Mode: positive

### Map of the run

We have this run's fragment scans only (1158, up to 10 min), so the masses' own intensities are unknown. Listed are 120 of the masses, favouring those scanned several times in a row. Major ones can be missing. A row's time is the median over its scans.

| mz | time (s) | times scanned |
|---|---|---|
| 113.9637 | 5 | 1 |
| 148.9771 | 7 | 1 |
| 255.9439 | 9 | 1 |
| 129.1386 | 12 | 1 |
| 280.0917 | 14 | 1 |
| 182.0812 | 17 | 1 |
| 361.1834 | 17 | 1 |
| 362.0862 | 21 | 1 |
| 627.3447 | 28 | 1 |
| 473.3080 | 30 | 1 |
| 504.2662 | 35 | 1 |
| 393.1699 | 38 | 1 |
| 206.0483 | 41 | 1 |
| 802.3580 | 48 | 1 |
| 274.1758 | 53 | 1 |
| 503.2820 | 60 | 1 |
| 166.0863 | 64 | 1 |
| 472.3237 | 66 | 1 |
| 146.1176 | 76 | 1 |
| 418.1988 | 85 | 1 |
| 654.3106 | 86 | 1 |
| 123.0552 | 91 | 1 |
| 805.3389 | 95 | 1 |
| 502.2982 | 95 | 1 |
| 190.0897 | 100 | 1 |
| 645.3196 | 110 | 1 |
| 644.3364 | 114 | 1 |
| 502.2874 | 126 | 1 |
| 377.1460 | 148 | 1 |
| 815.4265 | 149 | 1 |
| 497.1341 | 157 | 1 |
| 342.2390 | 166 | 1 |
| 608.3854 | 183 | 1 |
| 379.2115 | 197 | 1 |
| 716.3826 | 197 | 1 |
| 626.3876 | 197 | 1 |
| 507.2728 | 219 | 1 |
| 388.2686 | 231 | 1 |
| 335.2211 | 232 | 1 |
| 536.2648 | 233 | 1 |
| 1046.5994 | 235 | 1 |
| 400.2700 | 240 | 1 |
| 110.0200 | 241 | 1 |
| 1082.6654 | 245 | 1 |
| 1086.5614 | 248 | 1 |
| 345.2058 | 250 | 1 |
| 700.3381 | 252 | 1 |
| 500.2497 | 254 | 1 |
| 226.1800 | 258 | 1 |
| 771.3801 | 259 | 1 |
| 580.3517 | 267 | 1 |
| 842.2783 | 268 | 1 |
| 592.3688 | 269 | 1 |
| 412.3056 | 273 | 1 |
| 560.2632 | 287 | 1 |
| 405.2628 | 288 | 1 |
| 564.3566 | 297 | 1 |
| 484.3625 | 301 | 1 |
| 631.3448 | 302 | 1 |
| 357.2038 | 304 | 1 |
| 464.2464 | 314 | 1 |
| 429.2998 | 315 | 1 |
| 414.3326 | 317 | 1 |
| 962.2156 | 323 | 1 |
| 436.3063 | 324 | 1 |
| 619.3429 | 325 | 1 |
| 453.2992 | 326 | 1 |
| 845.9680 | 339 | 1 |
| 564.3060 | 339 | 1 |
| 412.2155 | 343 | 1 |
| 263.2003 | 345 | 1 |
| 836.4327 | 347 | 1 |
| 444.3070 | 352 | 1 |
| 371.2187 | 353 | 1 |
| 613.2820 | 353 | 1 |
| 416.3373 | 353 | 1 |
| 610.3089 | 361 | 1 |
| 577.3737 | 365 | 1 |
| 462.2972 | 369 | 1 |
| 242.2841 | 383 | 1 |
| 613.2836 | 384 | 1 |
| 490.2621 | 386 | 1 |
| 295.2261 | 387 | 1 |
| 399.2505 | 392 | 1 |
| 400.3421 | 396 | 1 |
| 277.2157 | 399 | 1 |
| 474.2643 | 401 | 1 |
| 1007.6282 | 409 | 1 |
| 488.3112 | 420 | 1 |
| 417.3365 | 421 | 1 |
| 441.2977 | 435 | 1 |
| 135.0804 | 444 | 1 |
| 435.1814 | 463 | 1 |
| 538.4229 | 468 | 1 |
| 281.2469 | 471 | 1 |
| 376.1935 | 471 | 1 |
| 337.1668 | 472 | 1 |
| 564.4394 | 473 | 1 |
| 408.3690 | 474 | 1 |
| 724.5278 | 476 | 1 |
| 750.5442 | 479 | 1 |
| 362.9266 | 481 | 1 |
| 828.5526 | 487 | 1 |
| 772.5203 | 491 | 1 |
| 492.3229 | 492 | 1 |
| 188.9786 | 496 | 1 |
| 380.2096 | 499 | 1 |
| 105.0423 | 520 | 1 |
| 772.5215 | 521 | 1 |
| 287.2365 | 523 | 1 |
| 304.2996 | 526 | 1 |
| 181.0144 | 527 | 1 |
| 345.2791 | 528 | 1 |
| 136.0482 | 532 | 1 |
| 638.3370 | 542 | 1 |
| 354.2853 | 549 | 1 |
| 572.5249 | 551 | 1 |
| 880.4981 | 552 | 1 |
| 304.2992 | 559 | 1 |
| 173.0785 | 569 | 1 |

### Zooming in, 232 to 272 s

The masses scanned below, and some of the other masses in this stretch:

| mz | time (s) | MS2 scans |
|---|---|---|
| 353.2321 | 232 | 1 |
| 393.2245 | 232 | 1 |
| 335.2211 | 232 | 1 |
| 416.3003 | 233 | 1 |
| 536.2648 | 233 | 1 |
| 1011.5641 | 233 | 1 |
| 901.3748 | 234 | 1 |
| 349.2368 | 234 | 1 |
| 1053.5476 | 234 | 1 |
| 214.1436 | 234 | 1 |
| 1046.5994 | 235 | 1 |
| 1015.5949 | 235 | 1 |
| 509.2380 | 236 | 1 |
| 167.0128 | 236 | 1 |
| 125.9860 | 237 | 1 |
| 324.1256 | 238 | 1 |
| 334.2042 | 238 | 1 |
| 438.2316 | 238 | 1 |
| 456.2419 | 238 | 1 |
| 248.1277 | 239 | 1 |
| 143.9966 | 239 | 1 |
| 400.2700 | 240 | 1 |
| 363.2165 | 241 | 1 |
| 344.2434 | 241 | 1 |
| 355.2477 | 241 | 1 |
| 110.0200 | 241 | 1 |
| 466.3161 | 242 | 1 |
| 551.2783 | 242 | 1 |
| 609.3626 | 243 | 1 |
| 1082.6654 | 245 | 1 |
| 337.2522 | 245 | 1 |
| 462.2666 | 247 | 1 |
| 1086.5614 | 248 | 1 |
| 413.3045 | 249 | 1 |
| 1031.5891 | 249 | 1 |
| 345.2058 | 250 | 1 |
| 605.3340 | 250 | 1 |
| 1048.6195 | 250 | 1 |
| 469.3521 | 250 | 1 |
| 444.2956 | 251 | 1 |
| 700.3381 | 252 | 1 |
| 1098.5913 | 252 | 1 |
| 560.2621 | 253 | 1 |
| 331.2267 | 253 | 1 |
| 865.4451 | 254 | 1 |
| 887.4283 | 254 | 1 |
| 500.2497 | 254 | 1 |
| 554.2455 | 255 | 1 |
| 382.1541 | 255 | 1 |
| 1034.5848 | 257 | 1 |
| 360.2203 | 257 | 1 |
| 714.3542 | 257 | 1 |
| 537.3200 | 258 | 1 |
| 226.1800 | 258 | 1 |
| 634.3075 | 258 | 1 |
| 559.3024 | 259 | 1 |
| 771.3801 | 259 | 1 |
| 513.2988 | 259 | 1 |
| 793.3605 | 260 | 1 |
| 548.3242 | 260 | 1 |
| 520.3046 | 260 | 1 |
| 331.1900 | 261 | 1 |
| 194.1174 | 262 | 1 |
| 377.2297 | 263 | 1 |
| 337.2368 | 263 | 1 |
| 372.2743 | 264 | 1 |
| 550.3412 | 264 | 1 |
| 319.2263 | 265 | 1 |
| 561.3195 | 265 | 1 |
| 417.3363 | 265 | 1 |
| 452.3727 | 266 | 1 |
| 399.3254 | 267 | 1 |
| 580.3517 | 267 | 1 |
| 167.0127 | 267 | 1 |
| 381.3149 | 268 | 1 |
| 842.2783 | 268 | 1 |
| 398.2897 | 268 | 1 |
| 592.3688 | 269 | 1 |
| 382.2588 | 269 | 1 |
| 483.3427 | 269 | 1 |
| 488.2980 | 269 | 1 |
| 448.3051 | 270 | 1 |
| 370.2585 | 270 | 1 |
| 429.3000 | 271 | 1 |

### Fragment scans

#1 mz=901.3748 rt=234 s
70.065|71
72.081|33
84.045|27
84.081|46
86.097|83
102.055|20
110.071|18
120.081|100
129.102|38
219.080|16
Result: Small ions: 129.102 C6H13N2O+, 120.081 C8H10N+, 110.071 C5H8N3+, 102.055 C4H8NO2+, 86.097 C5H12N+, 84.081 C5H10N+, 84.045 C4H6NO+, 72.081 C4H10N+, 70.065 C4H8N+. Possible markers: 120.081 (phenylalanine immonium), 110.071 (histidine immonium), 86.097 (leucine or isoleucine immonium). Formula: undetermined. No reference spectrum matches.

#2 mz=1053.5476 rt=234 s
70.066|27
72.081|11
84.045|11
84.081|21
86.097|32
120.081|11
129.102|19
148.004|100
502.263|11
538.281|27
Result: Small ions: 129.102 C6H13N2O+, 120.081 C8H10N+, 86.097 C5H12N+, 84.081 C5H10N+, 84.045 C4H6NO+, 72.081 C4H10N+, 70.066 C4H8N+. Possible markers: 86.097 (leucine or isoleucine immonium), 84.081 (lysine or pipecolate immonium), 70.066 (proline immonium). Formula: undetermined. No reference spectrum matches.

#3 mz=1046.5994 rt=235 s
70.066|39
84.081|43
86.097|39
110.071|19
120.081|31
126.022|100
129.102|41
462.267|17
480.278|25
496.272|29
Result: Small ions: 129.102 C6H13N2O+, 120.081 C8H10N+, 110.071 C5H8N3+, 86.097 C5H12N+, 84.081 C5H10N+, 70.066 C4H8N+. Possible markers: 120.081 (phenylalanine immonium), 110.071 (histidine immonium), 86.097 (leucine or isoleucine immonium). Formula: undetermined. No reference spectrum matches.

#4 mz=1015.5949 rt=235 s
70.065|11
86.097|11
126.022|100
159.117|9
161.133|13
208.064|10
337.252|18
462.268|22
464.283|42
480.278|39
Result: Small ions: 161.133 C12H17+, 159.117 C12H15+, 86.097 C5H12N+, 70.065 C4H8N+. Formula: undetermined. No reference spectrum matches.

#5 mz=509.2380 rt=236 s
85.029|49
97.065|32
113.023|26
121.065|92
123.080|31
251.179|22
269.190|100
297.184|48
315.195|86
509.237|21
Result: C26H37O10+; most likely C26H36O10 as [M+H]+. No structure assigned. Estimated probability 0.84.
Peak formulas, by exact mass:
- 85.029 C4H5O2+
- 97.065 C6H9O+
- 113.023 C5H5O3+
- 121.065 C8H9O+
- 123.080 C8H11O+
- 251.179 C19H23+
- 269.190 C19H25O+
- 297.184 C20H25O2+
- 315.195 C20H27O3+
- 509.237 C26H37O10+ precursor

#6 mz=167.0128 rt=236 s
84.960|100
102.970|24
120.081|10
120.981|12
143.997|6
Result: Probably not a sample metabolite as such: calcium adduct ion, CaC5H7N2O2+. Estimated probability 0.86.

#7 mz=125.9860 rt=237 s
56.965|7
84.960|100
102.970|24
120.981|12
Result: Probably not a sample metabolite as such: calcium adduct ion, CaC3H4NO2+. Estimated probability 0.65.

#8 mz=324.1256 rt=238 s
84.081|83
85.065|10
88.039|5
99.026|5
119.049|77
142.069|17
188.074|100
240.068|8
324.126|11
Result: Tentative formulas, best first: C16H22NO4S+ 0.86. If C16H22NO4S+: peaks explained: 240.068 C11H14NO3S+, 188.074 C8H14NO2S+, 142.069 C7H12NS+, 119.049 C8H7O+, 99.026 C5H7S+, 88.039 C3H6NO2+, 85.065 C5H9O+, 84.081 C5H10N+. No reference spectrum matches.

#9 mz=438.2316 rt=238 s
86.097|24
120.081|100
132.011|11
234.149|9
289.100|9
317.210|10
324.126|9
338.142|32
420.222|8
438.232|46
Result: Tentative composition C23H36NO5S+. This ion alone may not settle the call. Estimated probability 0.77.
Peak formulas, by exact mass:
- 86.097 C5H12N+
- 120.081 C8H10N+
- 132.011 C4H6NO2S+
- 234.149 C14H20NO2+
- 317.210 C20H29O3+
- 324.126 C16H22NO4S+
- 338.142 C17H24NO4S+
- 420.222 C23H34NO4S+ (loss of H2O)
- 438.232 C23H36NO5S+ precursor

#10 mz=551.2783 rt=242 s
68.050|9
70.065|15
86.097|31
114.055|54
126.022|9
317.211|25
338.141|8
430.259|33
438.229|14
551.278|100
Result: Small ions: 114.055 C5H8NO2+, 86.097 C5H12N+, 70.065 C4H8N+, 68.050 C4H6N+. Possible markers: 86.097 (leucine or isoleucine immonium), 70.065 (proline immonium). Tentative formulas, best first: C28H43N2O7S+ 0.24. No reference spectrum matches.

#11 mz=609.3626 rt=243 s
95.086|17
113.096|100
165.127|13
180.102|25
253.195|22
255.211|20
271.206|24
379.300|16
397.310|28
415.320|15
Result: Small ions: 113.096 C7H13O+, 95.086 C7H11+. Formula: undetermined. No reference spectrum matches.

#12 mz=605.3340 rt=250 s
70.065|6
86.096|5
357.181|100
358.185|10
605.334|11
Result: C34H45N4O6+; most likely C34H44N4O6 as [M+H]+. No structure assigned. Estimated probability 0.74. Class: Tetrapyrroles and derivatives.
Peak formulas, by exact mass:
- 70.065 C4H8N+
- 86.096 C5H12N+
- 357.181 C20H25N2O4+
- 605.334 C34H45N4O6+ precursor
Chance of each structure for C34H44N4O6 [M+H]+:
- C=CC1=C(C)C(Cc2[nH]c(CC3N=C(CC4NC(=O)C(C)C4=CC)C(C)=C3CCC(=O)O)c(CCC(=O)OC)c2C)NC1=O: 0.14
- something else: 0.86

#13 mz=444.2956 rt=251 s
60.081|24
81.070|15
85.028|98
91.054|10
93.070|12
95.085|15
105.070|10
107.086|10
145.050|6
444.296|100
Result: C23H42NO7+; most likely C23H41NO7 as [M+H]+. No structure assigned. Estimated probability 0.93.
Peak formulas, by exact mass:
- 60.081 C3H10N+
- 81.070 C6H9+
- 85.028 C4H5O2+
- 91.054 C7H7+
- 93.070 C7H9+
- 95.085 C7H11+
- 105.070 C8H9+
- 107.086 C8H11+
- 145.050 C6H9O4+
- 444.296 C23H42NO7+ precursor

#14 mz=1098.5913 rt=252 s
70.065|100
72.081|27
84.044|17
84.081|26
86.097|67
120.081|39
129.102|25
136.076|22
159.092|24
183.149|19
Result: Small ions: 159.092 C10H11N2+, 129.102 C6H13N2O+, 120.081 C8H10N+, 86.097 C5H12N+, 84.081 C5H10N+, 84.044 C4H6NO+, 72.081 C4H10N+, 70.065 C4H8N+. Possible markers: 159.092 (tryptophan immonium), 120.081 (phenylalanine immonium), 86.097 (leucine or isoleucine immonium). Formula: undetermined. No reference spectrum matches.

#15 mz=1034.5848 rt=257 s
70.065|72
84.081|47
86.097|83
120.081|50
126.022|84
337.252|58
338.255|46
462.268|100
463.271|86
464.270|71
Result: Small ions: 120.081 C8H10N+, 86.097 C5H12N+, 84.081 C5H10N+, 70.065 C4H8N+. Possible markers: 120.081 (phenylalanine immonium), 86.097 (leucine or isoleucine immonium), 84.081 (lysine or pipecolate immonium). Formula: undetermined. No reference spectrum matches.

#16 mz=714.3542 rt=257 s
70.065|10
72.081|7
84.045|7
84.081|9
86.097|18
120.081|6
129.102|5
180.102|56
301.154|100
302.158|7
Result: Small ions: 129.102 C6H13N2O+, 120.081 C8H10N+, 86.097 C5H12N+, 84.081 C5H10N+, 84.045 C4H6NO+, 72.081 C4H10N+, 70.065 C4H8N+. Possible markers: 86.097 (leucine or isoleucine immonium). Formula: undetermined. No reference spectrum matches.

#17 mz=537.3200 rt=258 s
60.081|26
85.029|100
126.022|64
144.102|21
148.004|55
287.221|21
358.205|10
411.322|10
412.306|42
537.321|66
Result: C25H49N2O8S+; most likely C25H48N2O8S as [M+H]+. No structure assigned. Estimated probability 0.72.
Peak formulas, by exact mass:
- 60.081 C3H10N+
- 85.029 C4H5O2+
- 126.022 C2H8NO3S+
- 144.102 C7H14NO2+
- 287.221 C16H31O4+
- 358.205 C18H32NO4S+
- 411.322 C23H43N2O4+
- 412.306 C23H42NO5+
- 537.321 C25H49N2O8S+ precursor
Chance of each structure for C25H48N2O8S [M+H]+:
- C[N+](C)(C)CC(CC(=O)[O-])OC(=O)CCCCCCCCCCCCCCC(=O)NCCS(=O)(=O)O (in silico): 0.22
- something else: 0.78

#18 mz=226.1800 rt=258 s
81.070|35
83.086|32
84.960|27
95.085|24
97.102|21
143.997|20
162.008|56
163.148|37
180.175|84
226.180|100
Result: Tentative composition C13H24NO2+. Estimated probability 0.80.
Peak formulas, by exact mass:
- 81.070 C6H9+
- 83.086 C6H11+
- 95.085 C7H11+
- 97.102 C7H13+
- 163.148 C12H19+ (loss of CH5NO2)
- 180.175 C12H22N+ (loss of CH2O2)
- 226.180 C13H24NO2+ precursor

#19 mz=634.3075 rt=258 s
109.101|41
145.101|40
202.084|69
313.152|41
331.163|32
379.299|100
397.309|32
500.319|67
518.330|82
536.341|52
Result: Small ions: 145.101 C11H13+, 109.101 C8H13+. Tentative formulas, best first: C30H52NO9S2+ 0.47. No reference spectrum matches.

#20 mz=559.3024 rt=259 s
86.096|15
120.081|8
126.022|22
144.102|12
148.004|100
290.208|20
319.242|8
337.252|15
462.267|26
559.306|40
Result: Appears at about the same time as scan 17, and the two masses fit one molecule, C25H48N2O8S, as [M+H]+ there and [M+Na]+ here. That would make the ion C25H48N2NaO8S+.
Peak formulas, by exact mass:
- 86.096 C5H12N+
- 120.081 C8H10N+
- 126.022 C2H8NO3S+
- 144.102 C7H14NO2+
- 290.208 C16H29NNaO2+
- 559.306 C25H48N2NaO8S+ precursor

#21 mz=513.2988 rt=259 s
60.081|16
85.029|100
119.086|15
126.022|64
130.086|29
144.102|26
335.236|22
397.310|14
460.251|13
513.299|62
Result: Tentative formulas, best first: C26H45N2O6S+ 0.87. If C26H45N2O6S+: assigned ions: 460.251 C26H38NO4S+, 144.102 C7H14NO2+, 130.086 C6H12NO2+, 126.022 C2H8NO3S+, 119.086 C9H11+, 85.029 C4H5O2+, 60.081 C3H10N+. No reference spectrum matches.

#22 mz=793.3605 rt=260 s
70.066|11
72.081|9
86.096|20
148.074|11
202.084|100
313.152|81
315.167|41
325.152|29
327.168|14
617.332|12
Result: Precursor loses C6H8O6 to 617.332. Small ions: 86.096 C5H12N+, 72.081 C4H10N+, 70.066 C4H8N+. Formula: undetermined. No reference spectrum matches.

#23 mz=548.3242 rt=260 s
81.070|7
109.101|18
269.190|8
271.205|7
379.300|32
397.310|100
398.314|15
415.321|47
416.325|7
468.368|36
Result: Tentative composition C27H50NO8S+.

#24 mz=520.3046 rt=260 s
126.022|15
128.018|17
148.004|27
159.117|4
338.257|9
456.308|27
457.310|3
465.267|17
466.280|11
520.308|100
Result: Tentative composition C27H47NNaO5S+. A better scan would help confirm this. Estimated probability 0.68.
Peak formulas, by exact mass:
- 126.022 C2H8NO3S+
- 128.018 C5H6NOS+
- 148.004 C2H7NNaO3S+
- 159.117 C12H15+
- 338.257 C22H35NaO+•
- 456.308 C26H43NNaO4+ (loss of CH4OS)
- 465.267 C26H41O5S+
- 520.308 C27H47NNaO5S+ precursor

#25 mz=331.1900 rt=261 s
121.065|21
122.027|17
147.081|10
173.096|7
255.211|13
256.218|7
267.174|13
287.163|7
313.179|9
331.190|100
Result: C20H27O4+; most likely C20H26O4 as [M+H]+. No structure assigned. Estimated probability 0.87.
Peak formulas, by exact mass:
- 121.065 C8H9O+
- 147.081 C10H11O+
- 173.096 C12H13O+
- 267.174 C19H23O+ (loss of CH2O2 + H2O)
- 287.163 C18H23O3+ (loss of C2H4O)
- 313.179 C20H25O3+ (loss of H2O)
- 331.190 C20H27O4+ precursor
Chance of each structure for C20H26O4 [M+H]+:
- CC12CCC(=O)C=C1CCC1C2C(=O)CC2(C)C(C(=O)O)CCC12 (in silico): 0.17
- CC12C=CC(=O)CC1=CCC1C2CCC2(C)C1CCC2(O)C(=O)O: 0.04
- something else: 0.79

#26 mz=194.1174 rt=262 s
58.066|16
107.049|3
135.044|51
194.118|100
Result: Tentatively (4-carboxyphenyl)methyl-trimethylazanium, C[N+](C)(C)Cc1ccc(C(=O)O)cc1 (C11H16NO2, [M]+). Estimated probability 0.57.
Peak formulas, by exact mass:
- 58.066 C3H8N+
- 107.049 C7H7O+ (loss of C4H9NO)
- 135.044 C8H7O2+ (loss of C3H9N)
- 194.118 C11H16NO2+ precursor
Chance of each structure for C11H16NO2 [M]+:
- (4-carboxyphenyl)methyl-trimethylazanium, C[N+](C)(C)Cc1ccc(C(=O)O)cc1: 0.57
- (3-carboxyphenyl)methyl-trimethylazanium, C[N+](C)(C)Cc1cccc(C(=O)O)c1: 0.06
- something else: 0.37

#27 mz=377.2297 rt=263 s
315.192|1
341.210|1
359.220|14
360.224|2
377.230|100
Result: Tentatively dinoprost, CCCCCC(O)C=CC1C(O)CC(O)C1CC=CCCCC(=O)O (C20H34O5, [M+Na]+). Estimated probability 0.68. Class: Fatty Acyls.
Peak formulas, by exact mass:
- 315.192 C18H28NaO3+ (loss of C2H6O2)
- 359.220 C20H32NaO4+ (loss of H2O)
- 377.230 C20H34NaO5+ precursor
Chance of each structure for C20H34O5 [M+Na]+:
- dinoprost, CCCCCC(O)C=CC1C(O)CC(O)C1CC=CCCCC(=O)O: 0.68
- 5-F2c-IsoP, CCCCCC=CCC1C(O)CC(O)C1C=CC(O)CCCC(=O)O: 0.05
- CCCCCC1C(=O)CC(O)C1C=CC(O)CCCCCCC(=O)O: 0.04
- CCC(O)C=CC1C(O)CC(O)C1CC=CCCCCCCC(=O)O: 0.04
- something else: 0.19

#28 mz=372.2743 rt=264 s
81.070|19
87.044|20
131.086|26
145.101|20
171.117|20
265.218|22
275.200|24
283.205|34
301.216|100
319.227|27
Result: Appears at about the same time as scan 27, and together they fit one molecule, C20H34O5, as [M+Na]+ there and [M+NH4]+ here. Level 3: C20H34O5 | [M+NH4]+ | dinoprost or isomer | CCCCCC(O)C=CC1C(O)CC(O)C1CC=CCCCC(=O)O. Compound class: Lipids and lipid-like molecules / Fatty Acyls.
Peak formulas, by exact mass:
- 81.070 C6H9+
- 131.086 C10H11+
- 145.101 C11H13+
- 171.117 C13H15+
- 275.200 C18H27O2+
- 283.205 C20H27O+
- 301.216 C20H29O2+
- 319.227 C20H31O3+ (loss of 2 H2O + NH3)

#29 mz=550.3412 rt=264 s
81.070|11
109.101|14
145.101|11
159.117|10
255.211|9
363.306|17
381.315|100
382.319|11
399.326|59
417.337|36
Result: C27H52NO8S+; most likely C27H48O8S as [M+NH4]+. No structure assigned.

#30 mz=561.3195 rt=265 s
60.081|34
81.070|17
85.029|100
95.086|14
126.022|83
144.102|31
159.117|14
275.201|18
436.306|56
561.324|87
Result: Small ions: 159.117 C12H15+, 144.102 C7H14NO2+, 95.086 C7H11+, 85.029 C4H5O2+, 81.070 C6H9+, 60.081 C3H10N+. Possible markers: 85.029 (the acylcarnitine marker). Tentative formulas, best first: C27H49N2O8S+ 0.23. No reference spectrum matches.

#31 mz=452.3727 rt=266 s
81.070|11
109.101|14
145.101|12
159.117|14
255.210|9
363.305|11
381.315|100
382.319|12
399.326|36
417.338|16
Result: C27H50NO4+; most likely C27H46O4 as [M+NH4]+. No structure assigned. Estimated probability 0.97. Class: Steroids and steroid derivatives.
Peak formulas, by exact mass:
- 81.070 C6H9+
- 109.101 C8H13+
- 145.101 C11H13+
- 159.117 C12H15+
- 363.305 C27H39+
- 381.315 C27H41O+
- 399.326 C27H43O2+ (loss of 2 H2O + NH3)
- 417.338 C27H45O3+ (loss of H2O + NH3)
Chance of each structure for C27H46O4 [M+NH4]+:
- 3alpha,7alpha,12alpha-trihydroxy-5beta-cholestan-26-al, CC(C=O)CCCC(C)C1CCC2C3C(O)CC4CC(O)CCC4(C)C3CC(O)C12C: 0.12
- 5-Cholestene-3beta,7alpha,12alpha,25-tetrol, CC(CCCC(C)(C)O)C1CCC2C3C(O)C=C4CC(O)CCC4(C)C3CC(O)C12C: 0.04
- CC(CCC(O)C(C)(C)O)C1CCC2C3C(O)CC4CC(=O)CCC4(C)C3CCC12C: 0.03
- something else: 0.81

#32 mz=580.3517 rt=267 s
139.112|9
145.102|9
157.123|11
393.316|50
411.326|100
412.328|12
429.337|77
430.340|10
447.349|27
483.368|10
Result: Small ions: 157.123 C9H17O2+, 145.102 C11H13+. Tentative formulas, best first: C28H56NO7P2+ 0.40. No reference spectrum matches.

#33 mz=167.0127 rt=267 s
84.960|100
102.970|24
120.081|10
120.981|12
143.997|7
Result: Probably not a sample metabolite as such: calcium adduct ion, CaC5H7N2O2+. Estimated probability 0.86.

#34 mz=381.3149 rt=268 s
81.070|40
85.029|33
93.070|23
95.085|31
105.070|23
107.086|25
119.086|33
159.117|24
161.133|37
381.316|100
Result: Tentative composition C27H41O+. Possibly formed in the source. Estimated probability 0.70.
Peak formulas, by exact mass:
- 81.070 C6H9+
- 93.070 C7H9+
- 95.085 C7H11+
- 105.070 C8H9+
- 107.086 C8H11+
- 119.086 C9H11+
- 159.117 C12H15+
- 161.133 C12H17+
- 381.316 C27H41O+ precursor

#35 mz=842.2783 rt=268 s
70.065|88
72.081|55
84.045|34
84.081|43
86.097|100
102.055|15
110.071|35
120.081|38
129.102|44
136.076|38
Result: Small ions: 136.076 C8H10NO+, 129.102 C6H13N2O+, 120.081 C8H10N+, 110.071 C5H8N3+, 102.055 C4H8NO2+, 86.097 C5H12N+, 84.081 C5H10N+, 84.045 C4H6NO+, 72.081 C4H10N+, 70.065 C4H8N+. Possible markers: 136.076 (tyrosine immonium), 120.081 (phenylalanine immonium), 110.071 (histidine immonium). Formula: undetermined. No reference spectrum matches.

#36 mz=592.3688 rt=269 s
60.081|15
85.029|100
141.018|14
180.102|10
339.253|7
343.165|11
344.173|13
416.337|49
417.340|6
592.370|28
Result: C29H54NO11+; most likely C29H53NO11 as [M+H]+. No structure assigned. Estimated probability 0.82. Class: Fatty Acyls.
Peak formulas, by exact mass:
- 60.081 C3H10N+
- 85.029 C4H5O2+
- 141.018 C6H5O4+
- 180.102 C10H14NO2+
- 339.253 C20H35O4+
- 416.337 C23H46NO5+
- 592.370 C29H54NO11+ precursor
Chance of each structure for C29H53NO11 [M+H]+:
- C[N+](C)(C)CC(CC(=O)[O-])OC(=O)CCCCCCCCCCCCCCCOC1OC(C(=O)O)C(O)C(O)C1O (in silico): 0.17
- something else: 0.83

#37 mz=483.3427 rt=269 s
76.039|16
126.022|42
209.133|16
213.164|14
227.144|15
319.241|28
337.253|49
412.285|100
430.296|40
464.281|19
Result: Tentatively glycocholic acid, CC(CCC(=O)NCC(=O)O)C1CCC2C3C(O)CC4CC(O)CCC4(C)C3CC(O)C12C (C26H43NO6, [M+NH4]+). Estimated probability 0.70. Class: Steroids and steroid derivatives.
Peak formulas, by exact mass:
- 76.039 C2H6NO2+
- 209.133 C16H17+
- 213.164 C16H21+
- 227.144 C16H19O+
- 319.241 C24H31+
- 337.253 C24H33O+
- 412.285 C26H38NO3+
- 430.296 C26H40NO4+ (loss of 2 H2O + NH3)
Chance of each structure for C26H43NO6 [M+NH4]+:
- glycocholic acid, CC(CCC(=O)NCC(=O)O)C1CCC2C3C(O)CC4CC(O)CCC4(C)C3CC(O)C12C: 0.70
- glycohyocholic acid, CC(CCC(=O)NCC(=O)O)C1CCC2C3C(O)C(O)C4CC(O)CCC4(C)C3CCC12C: 0.06
- CC(CCC(=O)NCC(=O)O)C1CCC2C3(O)CCC4CC(O)CCC4(C)C3CC(O)C12C: 0.03
- something else: 0.21

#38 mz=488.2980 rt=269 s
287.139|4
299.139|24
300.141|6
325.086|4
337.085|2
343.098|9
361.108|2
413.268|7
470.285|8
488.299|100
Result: Elutes with scan 37, and the two masses fit one molecule, C26H43NO6, as [M+NH4]+ there and [M+Na]+ here. So this ion is probably C26H43NNaO6+.

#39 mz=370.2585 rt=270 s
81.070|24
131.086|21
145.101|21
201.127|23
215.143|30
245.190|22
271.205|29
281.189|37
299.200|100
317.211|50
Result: Likely Prostaglandin E2, CCCCCC(O)C=CC1C(O)CC(=O)C1CC=CCCCC(=O)O or a close isomer (C20H32O5, [M+NH4]+). Estimated probability 0.82. Class: Fatty Acyls.
Peak formulas, by exact mass:
- 81.070 C6H9+
- 131.086 C10H11+
- 145.101 C11H13+
- 201.127 C14H17O+
- 245.190 C17H25O+
- 271.205 C19H27O+
- 281.189 C20H25O+
- 299.200 C20H27O2+
- 317.211 C20H29O3+ (loss of 2 H2O + NH3)
Chance of each structure for C20H32O5 [M+NH4]+:
- Prostaglandin E2, CCCCCC(O)C=CC1C(O)CC(=O)C1CC=CCCCC(=O)O: 0.48
- CCCCCC=CCC1C(=O)CC(O)C1C=CC(O)CCCC(=O)O: 0.09
- something else: 0.43

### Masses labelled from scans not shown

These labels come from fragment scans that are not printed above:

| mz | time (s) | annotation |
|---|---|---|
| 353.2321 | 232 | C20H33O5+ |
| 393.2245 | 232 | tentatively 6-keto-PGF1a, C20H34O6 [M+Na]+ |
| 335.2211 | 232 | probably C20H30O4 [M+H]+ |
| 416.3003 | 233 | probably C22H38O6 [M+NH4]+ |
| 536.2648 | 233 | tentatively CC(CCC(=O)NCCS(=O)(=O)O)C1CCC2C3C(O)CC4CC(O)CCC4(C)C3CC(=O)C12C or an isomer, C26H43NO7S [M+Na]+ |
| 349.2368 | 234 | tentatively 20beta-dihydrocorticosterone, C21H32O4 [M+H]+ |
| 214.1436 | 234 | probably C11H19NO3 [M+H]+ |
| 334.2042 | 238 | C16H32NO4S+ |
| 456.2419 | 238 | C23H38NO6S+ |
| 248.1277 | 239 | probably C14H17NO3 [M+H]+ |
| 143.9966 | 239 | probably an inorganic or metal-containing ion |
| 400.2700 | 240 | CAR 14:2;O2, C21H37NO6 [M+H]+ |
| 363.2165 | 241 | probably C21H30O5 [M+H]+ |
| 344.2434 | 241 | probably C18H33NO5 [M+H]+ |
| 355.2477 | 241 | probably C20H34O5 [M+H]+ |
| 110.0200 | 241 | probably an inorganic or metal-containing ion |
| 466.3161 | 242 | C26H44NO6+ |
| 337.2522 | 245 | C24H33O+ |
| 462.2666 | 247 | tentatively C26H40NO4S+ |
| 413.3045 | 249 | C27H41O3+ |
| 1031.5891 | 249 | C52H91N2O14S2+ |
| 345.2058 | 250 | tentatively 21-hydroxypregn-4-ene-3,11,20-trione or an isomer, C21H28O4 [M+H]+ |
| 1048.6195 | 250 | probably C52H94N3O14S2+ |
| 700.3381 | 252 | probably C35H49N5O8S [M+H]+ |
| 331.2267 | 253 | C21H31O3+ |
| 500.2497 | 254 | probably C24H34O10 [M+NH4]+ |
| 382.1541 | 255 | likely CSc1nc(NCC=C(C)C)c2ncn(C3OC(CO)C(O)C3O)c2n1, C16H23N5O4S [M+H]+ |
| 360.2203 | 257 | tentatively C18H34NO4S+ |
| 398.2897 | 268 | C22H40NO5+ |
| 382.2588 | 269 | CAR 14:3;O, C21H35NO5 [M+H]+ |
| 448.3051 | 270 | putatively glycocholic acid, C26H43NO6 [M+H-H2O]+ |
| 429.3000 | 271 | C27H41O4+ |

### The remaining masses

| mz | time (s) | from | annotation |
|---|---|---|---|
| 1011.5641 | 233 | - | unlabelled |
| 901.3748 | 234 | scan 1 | unlabelled |
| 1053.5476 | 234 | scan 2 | unlabelled |
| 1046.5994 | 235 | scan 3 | unlabelled |
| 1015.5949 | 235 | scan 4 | unlabelled |
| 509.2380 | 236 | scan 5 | probably C26H36O10 [M+H]+ |
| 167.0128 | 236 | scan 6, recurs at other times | probably a calcium adduct ion (perhaps background, or a peak's tail) |
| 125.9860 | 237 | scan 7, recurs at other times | probably a calcium adduct ion (perhaps background, or a peak's tail) |
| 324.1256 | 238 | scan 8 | unlabelled |
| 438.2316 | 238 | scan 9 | tentatively C23H36NO5S+ |
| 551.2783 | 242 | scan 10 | unlabelled |
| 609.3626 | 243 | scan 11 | unlabelled |
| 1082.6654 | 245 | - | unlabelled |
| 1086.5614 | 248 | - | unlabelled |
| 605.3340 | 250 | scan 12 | probably C34H44N4O6 [M+H]+ |
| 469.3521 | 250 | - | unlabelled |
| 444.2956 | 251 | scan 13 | probably C23H41NO7 [M+H]+ |
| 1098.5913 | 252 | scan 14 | unlabelled |
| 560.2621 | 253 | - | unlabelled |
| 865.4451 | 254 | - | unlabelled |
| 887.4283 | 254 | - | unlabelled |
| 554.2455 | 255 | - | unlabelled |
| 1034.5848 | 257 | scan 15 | unlabelled |
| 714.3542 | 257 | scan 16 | unlabelled |
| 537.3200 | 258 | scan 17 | probably C25H48N2O8S [M+H]+ |
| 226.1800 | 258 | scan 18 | tentatively C13H24NO2+ |
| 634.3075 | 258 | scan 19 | unlabelled |
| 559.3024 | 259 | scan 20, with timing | probably [M+Na]+ of the molecule that gives 537.3200 (C25H48N2O8S) |
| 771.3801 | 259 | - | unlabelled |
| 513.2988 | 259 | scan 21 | unlabelled |
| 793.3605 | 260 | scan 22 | unlabelled |
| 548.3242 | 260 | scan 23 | tentatively C27H50NO8S+ |
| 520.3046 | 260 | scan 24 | tentatively C27H47NNaO5S+ |
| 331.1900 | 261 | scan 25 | probably C20H26O4 [M+H]+ |
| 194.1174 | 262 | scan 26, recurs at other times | tentatively (4-carboxyphenyl)methyl-trimethylazanium, C11H16NO2 [M]+, usually a lab contaminant (perhaps background, or a peak's tail) |
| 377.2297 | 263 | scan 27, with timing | probably [M+Na]+ of the molecule that gives 372.2743 (tentatively dinoprost or an isomer) |
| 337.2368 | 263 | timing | probably [M+H-H2O]+ of the molecule that gives 372.2743 (tentatively dinoprost or an isomer) |
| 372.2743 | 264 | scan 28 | tentatively dinoprost or an isomer, C20H34O5 [M+NH4]+ |
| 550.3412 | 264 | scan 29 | probably C27H48O8S [M+NH4]+ |
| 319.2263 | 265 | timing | probably [M+H-2H2O]+ of the molecule that gives 372.2743 (tentatively dinoprost or an isomer) |
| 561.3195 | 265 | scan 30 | unlabelled |
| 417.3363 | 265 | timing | probably [M+H-H2O]+ of the molecule that gives 452.3727 (C27H46O4) |
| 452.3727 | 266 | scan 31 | probably C27H46O4 [M+NH4]+ |
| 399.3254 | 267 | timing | probably [M+H-2H2O]+ of the molecule that gives 452.3727 (C27H46O4) |
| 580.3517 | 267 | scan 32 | unlabelled |
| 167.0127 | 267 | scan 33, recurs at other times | probably a calcium adduct ion (perhaps background, or a peak's tail) |
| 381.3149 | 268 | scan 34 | tentatively C27H41O+ |
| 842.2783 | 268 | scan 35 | unlabelled |
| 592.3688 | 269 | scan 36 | probably C29H53NO11 [M+H]+ |
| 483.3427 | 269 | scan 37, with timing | probably [M+NH4]+ of the molecule that gives 448.3051 (putatively glycocholic acid) |
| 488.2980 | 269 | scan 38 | tentatively C26H43NNaO6+ |
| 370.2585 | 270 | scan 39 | likely Prostaglandin E2 or an isomer, C20H32O5 [M+NH4]+ |

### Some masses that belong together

- At 258 s, 2 masses probably come from one molecule, C25H48N2O8S: 537.3200 [M+H]+ and 559.3024 [M+Na]+.
- At 264 s, 4 masses probably come from one molecule, tentatively dinoprost or an isomer (C20H34O5): 372.2743 [M+NH4]+, 377.2297 [M+Na]+, 337.2368 [M+H-H2O]+ and 319.2263 [M+H-2H2O]+.
- At 266 s, 3 masses probably come from one molecule, C27H46O4: 452.3727 [M+NH4]+, 417.3363 [M+H-H2O]+ and 399.3254 [M+H-2H2O]+.
- At 270 s, 2 masses probably come from one molecule, putatively glycocholic acid (C26H43NO6): 448.3051 [M+H-H2O]+ and 483.3427 [M+NH4]+.